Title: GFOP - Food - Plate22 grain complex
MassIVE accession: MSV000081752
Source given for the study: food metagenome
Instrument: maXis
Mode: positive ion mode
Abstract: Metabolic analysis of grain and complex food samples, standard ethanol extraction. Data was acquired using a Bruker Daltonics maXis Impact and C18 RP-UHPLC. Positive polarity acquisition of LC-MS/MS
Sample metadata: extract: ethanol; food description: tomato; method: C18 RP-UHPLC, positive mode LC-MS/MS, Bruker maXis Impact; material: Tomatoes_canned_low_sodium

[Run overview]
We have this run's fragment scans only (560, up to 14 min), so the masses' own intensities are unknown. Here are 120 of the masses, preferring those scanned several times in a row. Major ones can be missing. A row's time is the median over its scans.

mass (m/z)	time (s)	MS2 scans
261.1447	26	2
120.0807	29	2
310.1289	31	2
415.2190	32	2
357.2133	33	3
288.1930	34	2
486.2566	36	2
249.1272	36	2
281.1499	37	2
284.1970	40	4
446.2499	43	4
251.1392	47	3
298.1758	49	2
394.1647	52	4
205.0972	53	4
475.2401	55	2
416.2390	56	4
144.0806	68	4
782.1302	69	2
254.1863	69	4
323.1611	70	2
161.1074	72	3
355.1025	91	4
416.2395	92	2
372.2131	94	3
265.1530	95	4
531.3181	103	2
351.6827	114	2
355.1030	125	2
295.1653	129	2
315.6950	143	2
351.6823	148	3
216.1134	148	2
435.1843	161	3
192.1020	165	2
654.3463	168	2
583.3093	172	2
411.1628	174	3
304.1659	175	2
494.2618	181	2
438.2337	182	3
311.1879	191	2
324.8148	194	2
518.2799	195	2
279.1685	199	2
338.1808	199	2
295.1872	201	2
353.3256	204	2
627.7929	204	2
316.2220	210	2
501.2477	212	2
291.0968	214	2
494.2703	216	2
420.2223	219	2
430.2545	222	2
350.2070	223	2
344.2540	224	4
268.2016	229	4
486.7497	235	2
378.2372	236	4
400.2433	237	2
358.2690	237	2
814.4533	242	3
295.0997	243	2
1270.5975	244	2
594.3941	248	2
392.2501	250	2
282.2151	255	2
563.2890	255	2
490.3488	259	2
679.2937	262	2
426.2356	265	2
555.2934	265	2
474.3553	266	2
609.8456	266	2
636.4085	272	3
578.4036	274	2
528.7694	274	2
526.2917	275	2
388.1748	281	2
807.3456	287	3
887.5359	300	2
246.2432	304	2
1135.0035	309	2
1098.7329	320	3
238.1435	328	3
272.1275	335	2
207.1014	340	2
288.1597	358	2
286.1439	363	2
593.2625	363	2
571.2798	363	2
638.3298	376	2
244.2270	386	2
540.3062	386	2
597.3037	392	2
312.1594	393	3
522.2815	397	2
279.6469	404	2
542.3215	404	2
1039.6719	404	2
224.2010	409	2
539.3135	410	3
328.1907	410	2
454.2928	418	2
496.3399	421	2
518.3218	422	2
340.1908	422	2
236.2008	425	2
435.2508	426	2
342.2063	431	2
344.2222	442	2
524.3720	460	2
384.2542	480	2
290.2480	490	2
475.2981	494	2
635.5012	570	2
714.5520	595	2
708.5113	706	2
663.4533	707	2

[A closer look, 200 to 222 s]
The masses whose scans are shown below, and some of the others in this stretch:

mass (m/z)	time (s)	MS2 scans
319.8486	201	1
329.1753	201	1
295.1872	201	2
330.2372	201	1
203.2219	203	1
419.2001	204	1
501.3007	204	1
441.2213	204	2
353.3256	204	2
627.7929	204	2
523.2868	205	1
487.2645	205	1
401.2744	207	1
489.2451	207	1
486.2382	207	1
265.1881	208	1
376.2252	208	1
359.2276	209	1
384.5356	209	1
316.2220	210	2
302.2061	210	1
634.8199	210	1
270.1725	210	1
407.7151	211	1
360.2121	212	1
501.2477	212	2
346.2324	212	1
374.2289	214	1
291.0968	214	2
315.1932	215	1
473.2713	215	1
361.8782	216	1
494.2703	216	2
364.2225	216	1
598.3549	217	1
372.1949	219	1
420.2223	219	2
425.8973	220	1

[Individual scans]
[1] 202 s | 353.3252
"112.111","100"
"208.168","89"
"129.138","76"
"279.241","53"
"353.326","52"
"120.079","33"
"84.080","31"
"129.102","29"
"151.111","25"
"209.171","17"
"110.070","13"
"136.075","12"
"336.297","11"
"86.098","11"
Likely formula C20H40N4O ([M+H]+, ion C20H41N4O+).
Assigned peaks: 353.326: C20H41N4O+ precursor; 279.241: C17H31N2O+ loss of C3H10N2; 151.111: C10H15O+; 136.075: C8H10NO+; 129.138: C7H17N2+; 112.111: C7H14N+; 110.070: C5H8N3+; 84.080: C5H10N+

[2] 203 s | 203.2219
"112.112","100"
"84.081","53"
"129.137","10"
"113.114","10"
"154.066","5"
[M+H]+ of C10H26N4, probably Spermine, NCCCNCCCCNCCCN. Much of the strong signal is not assigned to this ion.

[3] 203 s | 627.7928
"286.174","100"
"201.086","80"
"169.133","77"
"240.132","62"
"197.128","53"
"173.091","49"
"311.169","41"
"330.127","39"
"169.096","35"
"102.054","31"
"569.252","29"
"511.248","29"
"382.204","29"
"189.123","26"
Fragments with one fitting formula: 173.091 C7H13N2O3+, 102.054 C4H8NO2+. No formula scored well. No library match.

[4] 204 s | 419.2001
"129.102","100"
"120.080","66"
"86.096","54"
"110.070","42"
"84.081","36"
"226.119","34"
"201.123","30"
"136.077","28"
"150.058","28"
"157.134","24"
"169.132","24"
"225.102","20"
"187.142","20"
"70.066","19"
Fragments with one fitting formula: 157.134 C8H17N2O+, 86.096 C5H12N+, 84.081 C5H10N+. No formula scored well. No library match.

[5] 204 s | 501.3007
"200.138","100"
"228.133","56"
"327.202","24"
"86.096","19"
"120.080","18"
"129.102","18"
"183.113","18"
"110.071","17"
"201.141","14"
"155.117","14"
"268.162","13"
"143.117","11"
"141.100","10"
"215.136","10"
Fragments with one fitting formula: 110.071 C5H8N3+, 86.096 C5H12N+. No formula scored well. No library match.

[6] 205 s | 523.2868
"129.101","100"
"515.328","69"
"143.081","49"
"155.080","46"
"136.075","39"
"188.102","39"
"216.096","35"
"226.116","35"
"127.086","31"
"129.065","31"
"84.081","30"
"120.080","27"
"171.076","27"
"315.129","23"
Fragments with one fitting formula: 171.076 C7H11N2O3+, 143.081 C6H11N2O2+, 84.081 C5H10N+. No formula scored well. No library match.

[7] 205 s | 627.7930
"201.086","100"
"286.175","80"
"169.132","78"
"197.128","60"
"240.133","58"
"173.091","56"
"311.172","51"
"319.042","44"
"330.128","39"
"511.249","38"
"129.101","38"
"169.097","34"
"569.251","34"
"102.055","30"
Fragments with one fitting formula: 173.091 C7H13N2O3+, 102.055 C4H8NO2+. No formula scored well. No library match.

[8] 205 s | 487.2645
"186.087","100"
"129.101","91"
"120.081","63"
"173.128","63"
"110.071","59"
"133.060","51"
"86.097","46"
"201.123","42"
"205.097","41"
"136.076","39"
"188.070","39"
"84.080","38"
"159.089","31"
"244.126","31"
Fragments with one fitting formula: 136.076 C8H10NO+, 110.071 C5H8N3+, 86.097 C5H12N+, 84.080 C5H10N+. No formula scored well. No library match.

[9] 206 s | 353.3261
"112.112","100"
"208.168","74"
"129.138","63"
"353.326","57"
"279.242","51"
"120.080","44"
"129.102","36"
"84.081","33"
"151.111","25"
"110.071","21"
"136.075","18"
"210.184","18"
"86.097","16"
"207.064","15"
Best ion formula, uncertain: C20H41N4O+.
Assigned peaks: 353.326: C20H41N4O+ precursor; 279.242: C17H31N2O+ loss of C3H10N2; 210.184: C13H24NO+ loss of C7H17N3; 208.168: C11H20N4+•; 151.111: C10H15O+; 136.075: C8H10NO+; 129.138: C7H17N2+; 112.112: C7H14N+; 110.071: C5H8N3+; 86.097: C5H12N+; 84.081: C5H10N+

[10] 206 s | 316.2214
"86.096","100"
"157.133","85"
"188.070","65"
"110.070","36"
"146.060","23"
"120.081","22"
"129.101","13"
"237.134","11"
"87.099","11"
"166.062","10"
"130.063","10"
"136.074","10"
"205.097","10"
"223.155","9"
Likely formula C15H29N3O4 ([M+H]+, ion C15H30N3O4+).
Assigned peaks: 166.062: C7H8N3O2+; 157.133: C8H17N2O+ loss of C7H13NO3; 146.060: C9H8NO+; 110.070: C5H8N3+; 86.096: C5H12N+
Structure candidates for C15H29N3O4 [M+H]+, most likely first: Leu-Ala-Leu, CC(C)CC(N)C(=O)NC(C)C(=O)NC(CC(C)C)C(=O)O: 0.13; Leu-Ala-Ile, CCC(C)C(NC(=O)C(C)NC(=O)C(N)CC(C)C)C(=O)O: 0.04; Ile-Ala-Leu, CCC(C)C(N)C(=O)NC(C)C(=O)NC(CC(C)C)C(=O)O: 0.04; Ile-Ala-Ile, CCC(C)C(N)C(=O)NC(C)C(=O)NC(C(=O)O)C(C)CC: 0.03; other: 0.76

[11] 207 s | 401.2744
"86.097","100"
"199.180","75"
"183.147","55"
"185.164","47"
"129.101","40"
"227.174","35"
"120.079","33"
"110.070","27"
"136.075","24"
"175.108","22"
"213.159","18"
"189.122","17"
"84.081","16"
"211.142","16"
Fragments with one fitting formula: 86.097 C5H12N+, 84.081 C5H10N+. No formula scored well. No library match.

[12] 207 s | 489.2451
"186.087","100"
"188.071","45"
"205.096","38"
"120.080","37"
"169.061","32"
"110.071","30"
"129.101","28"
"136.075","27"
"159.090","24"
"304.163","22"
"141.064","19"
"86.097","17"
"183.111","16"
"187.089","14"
Best ion formula, uncertain: C23H33N6O6+.
Assigned peaks: 205.096: C11H13N2O2+; 188.071: C11H10NO2+; 186.087: C7H12N3O3+; 183.111: C7H13N5O+•; 169.061: C7H9N2O3+; 136.075: C8H10NO+; 110.071: C5H8N3+; 86.097: C5H12N+

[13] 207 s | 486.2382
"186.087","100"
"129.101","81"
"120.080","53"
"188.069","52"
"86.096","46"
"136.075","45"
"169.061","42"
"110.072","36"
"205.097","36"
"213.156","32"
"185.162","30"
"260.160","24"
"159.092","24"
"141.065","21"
Fragments with one fitting formula: 169.061 C7H9N2O3+, 159.092 C10H11N2+, 141.065 C6H9N2O2+, 86.096 C5H12N+. No formula scored well. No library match.

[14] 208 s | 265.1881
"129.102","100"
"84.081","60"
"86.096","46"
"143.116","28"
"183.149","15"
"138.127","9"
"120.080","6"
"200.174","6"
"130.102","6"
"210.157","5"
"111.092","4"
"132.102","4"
Fragments with one fitting formula: 138.127 C9H16N+, 86.096 C5H12N+, 84.081 C5H10N+. No formula scored well. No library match.

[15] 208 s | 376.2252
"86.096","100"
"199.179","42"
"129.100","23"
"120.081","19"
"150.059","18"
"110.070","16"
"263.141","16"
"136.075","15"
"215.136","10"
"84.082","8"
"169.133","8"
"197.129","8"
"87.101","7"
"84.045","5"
[M+H]+ of C17H33N3O4S; a weak lead is Leu-Ile-Met, CCC(C)C(NC(=O)C(N)CC(C)C)C(=O)NC(CCSC)C(=O)O or something close to it.
Assigned peaks: 263.141: C11H23N2O3S+ loss of C6H11NO; 199.179: C11H23N2O+ loss of C6H11NO3S; 197.129: C10H17N2O2+ loss of C7H17NO2S; 169.133: C9H17N2O+; 150.059: C5H12NO2S+; 136.075: C8H10NO+; 110.070: C5H8N3+; 86.096: C5H12N+; 84.045: C4H6NO+

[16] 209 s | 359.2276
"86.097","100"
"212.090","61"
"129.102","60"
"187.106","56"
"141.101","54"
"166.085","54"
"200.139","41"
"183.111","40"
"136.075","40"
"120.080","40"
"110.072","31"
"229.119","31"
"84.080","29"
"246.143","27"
Best ion formula, uncertain: C16H31N4O5+.
Assigned peaks: 229.119: C10H17N2O4+ loss of C6H14N2O; 200.139: C9H18N3O2+ loss of C7H13NO3; 141.101: C7H13N2O+; 136.075: C8H10NO+; 110.072: C5H8N3+; 86.097: C5H12N+; 84.080: C5H10N+
Structure candidates for C16H30N4O5 [M+H]+, most likely first: Leu-Asn-Ile, CCC(C)C(NC(=O)C(CC(N)=O)NC(=O)C(N)CC(C)C)C(=O)O: 0.21; Asn-Ile-Ile, CCC(C)C(NC(=O)C(NC(=O)C(N)CC(N)=O)C(C)CC)C(=O)O: 0.10; Ile-Asn-Ile, CCC(C)C(N)C(=O)NC(CC(N)=O)C(=O)NC(C(=O)O)C(C)CC: 0.08; Ile-Asn-Leu, CCC(C)C(N)C(=O)NC(CC(N)=O)C(=O)NC(CC(C)C)C(=O)O: 0.07; Leu-Asn-Leu, CC(C)CC(N)C(=O)NC(CC(N)=O)C(=O)NC(CC(C)C)C(=O)O: 0.03; other: 0.51

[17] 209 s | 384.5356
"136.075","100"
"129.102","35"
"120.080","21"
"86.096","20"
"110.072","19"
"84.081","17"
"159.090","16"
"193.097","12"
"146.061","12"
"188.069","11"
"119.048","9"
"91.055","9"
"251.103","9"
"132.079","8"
Fragments with one fitting formula: 86.096 C5H12N+, 84.081 C5H10N+. No formula scored well. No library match.

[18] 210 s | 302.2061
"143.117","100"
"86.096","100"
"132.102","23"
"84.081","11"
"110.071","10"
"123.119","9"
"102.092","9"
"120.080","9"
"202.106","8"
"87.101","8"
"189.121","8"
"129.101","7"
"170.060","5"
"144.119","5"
Likely formula C14H27N3O4 ([M+H]+, ion C14H28N3O4+).
Assigned peaks: 143.117: C7H15N2O+ loss of C7H13NO3; 132.102: C6H14NO2+ loss of C8H14N2O2; 110.071: C5H8N3+ loss of C9H20O4; 102.092: C5H12NO+; 86.096: C5H12N+; 84.081: C5H10N+

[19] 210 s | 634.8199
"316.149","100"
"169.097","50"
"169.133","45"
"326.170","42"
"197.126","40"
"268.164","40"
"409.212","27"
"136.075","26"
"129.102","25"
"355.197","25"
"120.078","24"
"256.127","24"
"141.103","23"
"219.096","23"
Fragments with one fitting formula: 141.103 C7H13N2O+. No formula scored well. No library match.

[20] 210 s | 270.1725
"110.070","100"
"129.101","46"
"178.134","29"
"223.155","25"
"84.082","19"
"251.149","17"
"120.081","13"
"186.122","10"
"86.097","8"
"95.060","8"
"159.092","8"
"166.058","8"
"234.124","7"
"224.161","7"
Fragments with one fitting formula: 110.070 C5H8N3+, 95.060 C5H7N2+, 86.097 C5H12N+. No formula scored well. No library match.

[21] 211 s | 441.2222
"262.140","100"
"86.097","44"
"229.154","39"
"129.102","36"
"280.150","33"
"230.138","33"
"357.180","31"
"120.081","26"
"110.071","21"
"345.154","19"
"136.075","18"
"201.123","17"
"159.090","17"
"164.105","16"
Fragments with one fitting formula: 110.071 C5H8N3+, 86.097 C5H12N+. No formula scored well. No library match.

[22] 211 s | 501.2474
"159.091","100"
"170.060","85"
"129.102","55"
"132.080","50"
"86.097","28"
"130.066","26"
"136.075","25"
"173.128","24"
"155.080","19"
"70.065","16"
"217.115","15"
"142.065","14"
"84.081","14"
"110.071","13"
Fragments with one fitting formula: 159.091 C10H11N2+, 142.065 C10H8N+, 132.080 C9H10N+, 130.066 C9H8N+, 86.097 C5H12N+, 84.081 C5H10N+, 70.065 C4H8N+. No formula scored well. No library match.

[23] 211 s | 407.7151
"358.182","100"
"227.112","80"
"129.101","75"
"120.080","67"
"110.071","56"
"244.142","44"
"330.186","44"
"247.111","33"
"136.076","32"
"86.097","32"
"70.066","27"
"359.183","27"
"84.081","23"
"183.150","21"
Fragments with one fitting formula: 136.076 C8H10NO+, 110.071 C5H8N3+, 86.097 C5H12N+, 84.081 C5H10N+. No formula scored well. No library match.

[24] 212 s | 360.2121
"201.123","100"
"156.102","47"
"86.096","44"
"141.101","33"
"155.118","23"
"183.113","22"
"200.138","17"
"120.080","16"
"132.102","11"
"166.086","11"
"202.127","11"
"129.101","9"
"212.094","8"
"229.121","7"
Likely formula C16H29N3O6 ([M+H]+, ion C16H30N3O6+). Class: Polypeptides.
Assigned peaks: 201.123: C9H17N2O3+ loss of C7H13NO3; 200.138: C9H18N3O2+ loss of C7H12O4; 183.113: C9H15N2O2+ loss of C7H15NO4; 166.086: C9H12NO2+ loss of C7H18N2O4; 156.102: C8H14NO2+; 155.118: C8H15N2O+; 141.101: C7H13N2O+; 132.102: C6H14NO2+; 86.096: C5H12N+
Structure candidates for C16H29N3O6 [M+H]+, most likely first: Asp-Ile-Ile, CCC(C)C(NC(=O)C(NC(=O)C(N)CC(=O)O)C(C)CC)C(=O)O: 0.11; Asp-Leu-Ile, CCC(C)C(NC(=O)C(CC(C)C)NC(=O)C(N)CC(=O)O)C(=O)O: 0.08; Asp-Leu-Leu, CC(C)CC(NC(=O)C(CC(C)C)NC(=O)C(N)CC(=O)O)C(=O)O: 0.07; Asp-Ile-Leu, CCC(C)C(NC(=O)C(N)CC(=O)O)C(=O)NC(CC(C)C)C(=O)O: 0.07; other: 0.67

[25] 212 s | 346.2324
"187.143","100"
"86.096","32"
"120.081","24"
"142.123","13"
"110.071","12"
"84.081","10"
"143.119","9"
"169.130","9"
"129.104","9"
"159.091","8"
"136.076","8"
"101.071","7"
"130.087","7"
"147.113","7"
Likely formula C16H31N3O5 ([M+H]+, ion C16H32N3O5+).
Assigned peaks: 187.143: C9H19N2O2+ loss of C7H13NO3; 159.091: C10H11N2+; 147.113: C6H15N2O2+ loss of C10H17NO3; 142.123: C8H16NO+; 136.076: C8H10NO+; 110.071: C5H8N3+; 101.071: C4H9N2O+; 86.096: C5H12N+; 84.081: C5H10N+

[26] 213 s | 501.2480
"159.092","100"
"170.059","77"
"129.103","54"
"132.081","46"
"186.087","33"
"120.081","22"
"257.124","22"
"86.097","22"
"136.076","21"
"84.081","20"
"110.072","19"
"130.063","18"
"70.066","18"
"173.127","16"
Fragments with one fitting formula: 159.092 C10H11N2+, 136.076 C8H10NO+, 132.081 C9H10N+, 84.081 C5H10N+, 70.066 C4H8N+. No formula scored well. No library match.

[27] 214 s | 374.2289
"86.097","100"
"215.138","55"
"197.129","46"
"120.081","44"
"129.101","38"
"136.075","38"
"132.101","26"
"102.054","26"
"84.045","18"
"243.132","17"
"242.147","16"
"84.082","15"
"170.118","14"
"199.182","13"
Best ion formula, uncertain: C17H32N3O6+.
Assigned peaks: 215.138: C10H19N2O3+ loss of C7H13NO3; 197.129: C10H17N2O2+ loss of C7H15NO4; 170.118: C9H16NO2+; 136.075: C8H10NO+; 102.054: C4H8NO2+; 86.097: C5H12N+; 84.082: C5H10N+; 84.045: C4H6NO+

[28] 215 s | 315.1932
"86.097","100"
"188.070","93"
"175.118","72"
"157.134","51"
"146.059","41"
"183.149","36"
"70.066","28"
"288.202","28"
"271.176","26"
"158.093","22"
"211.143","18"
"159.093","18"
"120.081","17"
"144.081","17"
Fragments with one fitting formula: 157.134 C8H17N2O+, 86.097 C5H12N+. No formula scored well. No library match.

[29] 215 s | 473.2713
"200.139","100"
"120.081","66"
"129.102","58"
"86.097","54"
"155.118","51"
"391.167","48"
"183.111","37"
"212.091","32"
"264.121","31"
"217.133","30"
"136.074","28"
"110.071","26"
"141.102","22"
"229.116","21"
Fragments with one fitting formula: 155.118 C8H15N2O+, 141.102 C7H13N2O+, 110.071 C5H8N3+, 86.097 C5H12N+. No formula scored well. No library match.

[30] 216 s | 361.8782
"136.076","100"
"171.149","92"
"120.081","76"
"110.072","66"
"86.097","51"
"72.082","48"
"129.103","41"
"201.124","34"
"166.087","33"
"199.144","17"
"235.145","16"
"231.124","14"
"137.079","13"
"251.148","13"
Fragments with one fitting formula: 136.076 C8H10NO+. No formula scored well. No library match.

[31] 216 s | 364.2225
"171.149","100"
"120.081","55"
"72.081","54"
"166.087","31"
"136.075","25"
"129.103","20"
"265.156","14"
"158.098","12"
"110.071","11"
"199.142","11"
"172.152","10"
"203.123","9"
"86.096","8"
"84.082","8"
Likely formula C19H29N3O4 ([M+H]+, ion C19H30N3O4+). Class: Polypeptides.
Assigned peaks: 265.156: C14H21N2O3+ loss of C5H9NO; 171.149: C9H19N2O+ loss of C10H11NO3; 166.087: C9H12NO2+ loss of C10H18N2O2; 136.075: C8H10NO+; 110.071: C5H8N3+; 86.096: C5H12N+; 72.081: C4H10N+
Structure candidates for C19H29N3O4 [M+H]+, most likely first: Val-Val-Phe, CC(C)C(N)C(=O)NC(C(=O)NC(Cc1ccccc1)C(=O)O)C(C)C: 0.29; other: 0.71

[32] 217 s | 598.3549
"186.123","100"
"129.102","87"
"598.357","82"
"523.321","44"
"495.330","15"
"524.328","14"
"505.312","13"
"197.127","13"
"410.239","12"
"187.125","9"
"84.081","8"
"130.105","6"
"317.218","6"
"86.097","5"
Likely formula C27H47N7O8 ([M+H]+, ion C27H48N7O8+). Class: Polypeptides.
Assigned peaks: 598.357: C27H48N7O8+ precursor; 523.321: C25H43N6O6+ loss of C2H5NO2; 505.312: C25H41N6O5+ loss of C2H7NO3; 495.330: C24H43N6O5+ loss of C3H5NO3; 410.239: C19H32N5O5+ loss of C8H16N2O3; 317.218: C14H29N4O4+; 186.123: C8H16N3O2+; 86.097: C5H12N+; 84.081: C5H10N+

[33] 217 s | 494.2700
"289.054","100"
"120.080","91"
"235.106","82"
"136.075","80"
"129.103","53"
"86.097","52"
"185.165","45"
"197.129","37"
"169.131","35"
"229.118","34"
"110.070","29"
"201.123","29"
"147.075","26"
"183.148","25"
Fragments with one fitting formula: 86.097 C5H12N+. No formula scored well. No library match.

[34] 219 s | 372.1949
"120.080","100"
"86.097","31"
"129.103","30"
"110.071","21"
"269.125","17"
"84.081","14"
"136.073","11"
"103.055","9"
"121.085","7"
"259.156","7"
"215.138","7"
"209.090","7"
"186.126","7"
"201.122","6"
Fragments with one fitting formula: 86.097 C5H12N+, 84.081 C5H10N+. Formula candidates: C17H30N3O4S+ 0.18. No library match.

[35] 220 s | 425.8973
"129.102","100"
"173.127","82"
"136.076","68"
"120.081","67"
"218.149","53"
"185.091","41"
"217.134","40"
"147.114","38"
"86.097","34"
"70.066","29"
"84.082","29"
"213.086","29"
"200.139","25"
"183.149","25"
Fragments with one fitting formula: 136.076 C8H10NO+, 86.097 C5H12N+. No formula scored well. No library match.

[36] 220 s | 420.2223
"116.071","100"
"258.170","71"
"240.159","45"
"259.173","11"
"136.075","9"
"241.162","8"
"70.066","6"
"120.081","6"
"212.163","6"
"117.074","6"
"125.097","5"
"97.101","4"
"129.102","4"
Likely formula C19H33NO9 ([M+H]+, ion C19H34NO9+). Class: Fatty Acyls.
Assigned peaks: 258.170: C13H24NO4+ loss of C6H10O5; 240.159: C13H22NO3+ loss of C6H12O6; 212.163: C12H22NO2+; 136.075: C8H10NO+; 116.071: C5H10NO2+; 97.101: C7H13+; 70.066: C4H8N+

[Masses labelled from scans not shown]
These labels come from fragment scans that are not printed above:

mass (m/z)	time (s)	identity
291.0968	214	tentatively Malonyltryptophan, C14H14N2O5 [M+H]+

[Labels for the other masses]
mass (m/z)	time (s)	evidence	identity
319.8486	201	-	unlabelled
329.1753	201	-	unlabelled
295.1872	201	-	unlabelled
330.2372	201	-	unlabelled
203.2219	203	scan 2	likely Spermine, C10H26N4 [M+H]+ (the spectrum may be mixed)
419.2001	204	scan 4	unlabelled
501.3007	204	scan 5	unlabelled
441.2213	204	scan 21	unlabelled
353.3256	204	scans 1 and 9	probably C20H40N4O [M+H]+
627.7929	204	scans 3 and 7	unlabelled
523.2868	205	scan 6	unlabelled
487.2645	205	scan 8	unlabelled
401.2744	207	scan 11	unlabelled
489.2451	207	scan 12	tentatively C23H33N6O6+
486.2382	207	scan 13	unlabelled
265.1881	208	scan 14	unlabelled
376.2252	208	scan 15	tentatively Leu-Ile-Met or an isomer, C17H33N3O4S [M+H]+
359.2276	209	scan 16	tentatively C16H31N4O5+
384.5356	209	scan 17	unlabelled
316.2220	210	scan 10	probably C15H29N3O4 [M+H]+
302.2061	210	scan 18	probably C14H27N3O4 [M+H]+
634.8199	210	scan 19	unlabelled
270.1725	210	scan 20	unlabelled
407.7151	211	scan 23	unlabelled
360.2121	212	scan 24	probably C16H29N3O6 [M+H]+
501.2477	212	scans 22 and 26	unlabelled
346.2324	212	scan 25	probably C16H31N3O5 [M+H]+
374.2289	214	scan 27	tentatively C17H32N3O6+
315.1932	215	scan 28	unlabelled
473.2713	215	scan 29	unlabelled
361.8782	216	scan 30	unlabelled
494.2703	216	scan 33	unlabelled
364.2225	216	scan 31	probably C19H29N3O4 [M+H]+
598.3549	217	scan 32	probably C27H47N7O8 [M+H]+
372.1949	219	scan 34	unlabelled
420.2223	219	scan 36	probably C19H33NO9 [M+H]+
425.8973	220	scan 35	unlabelled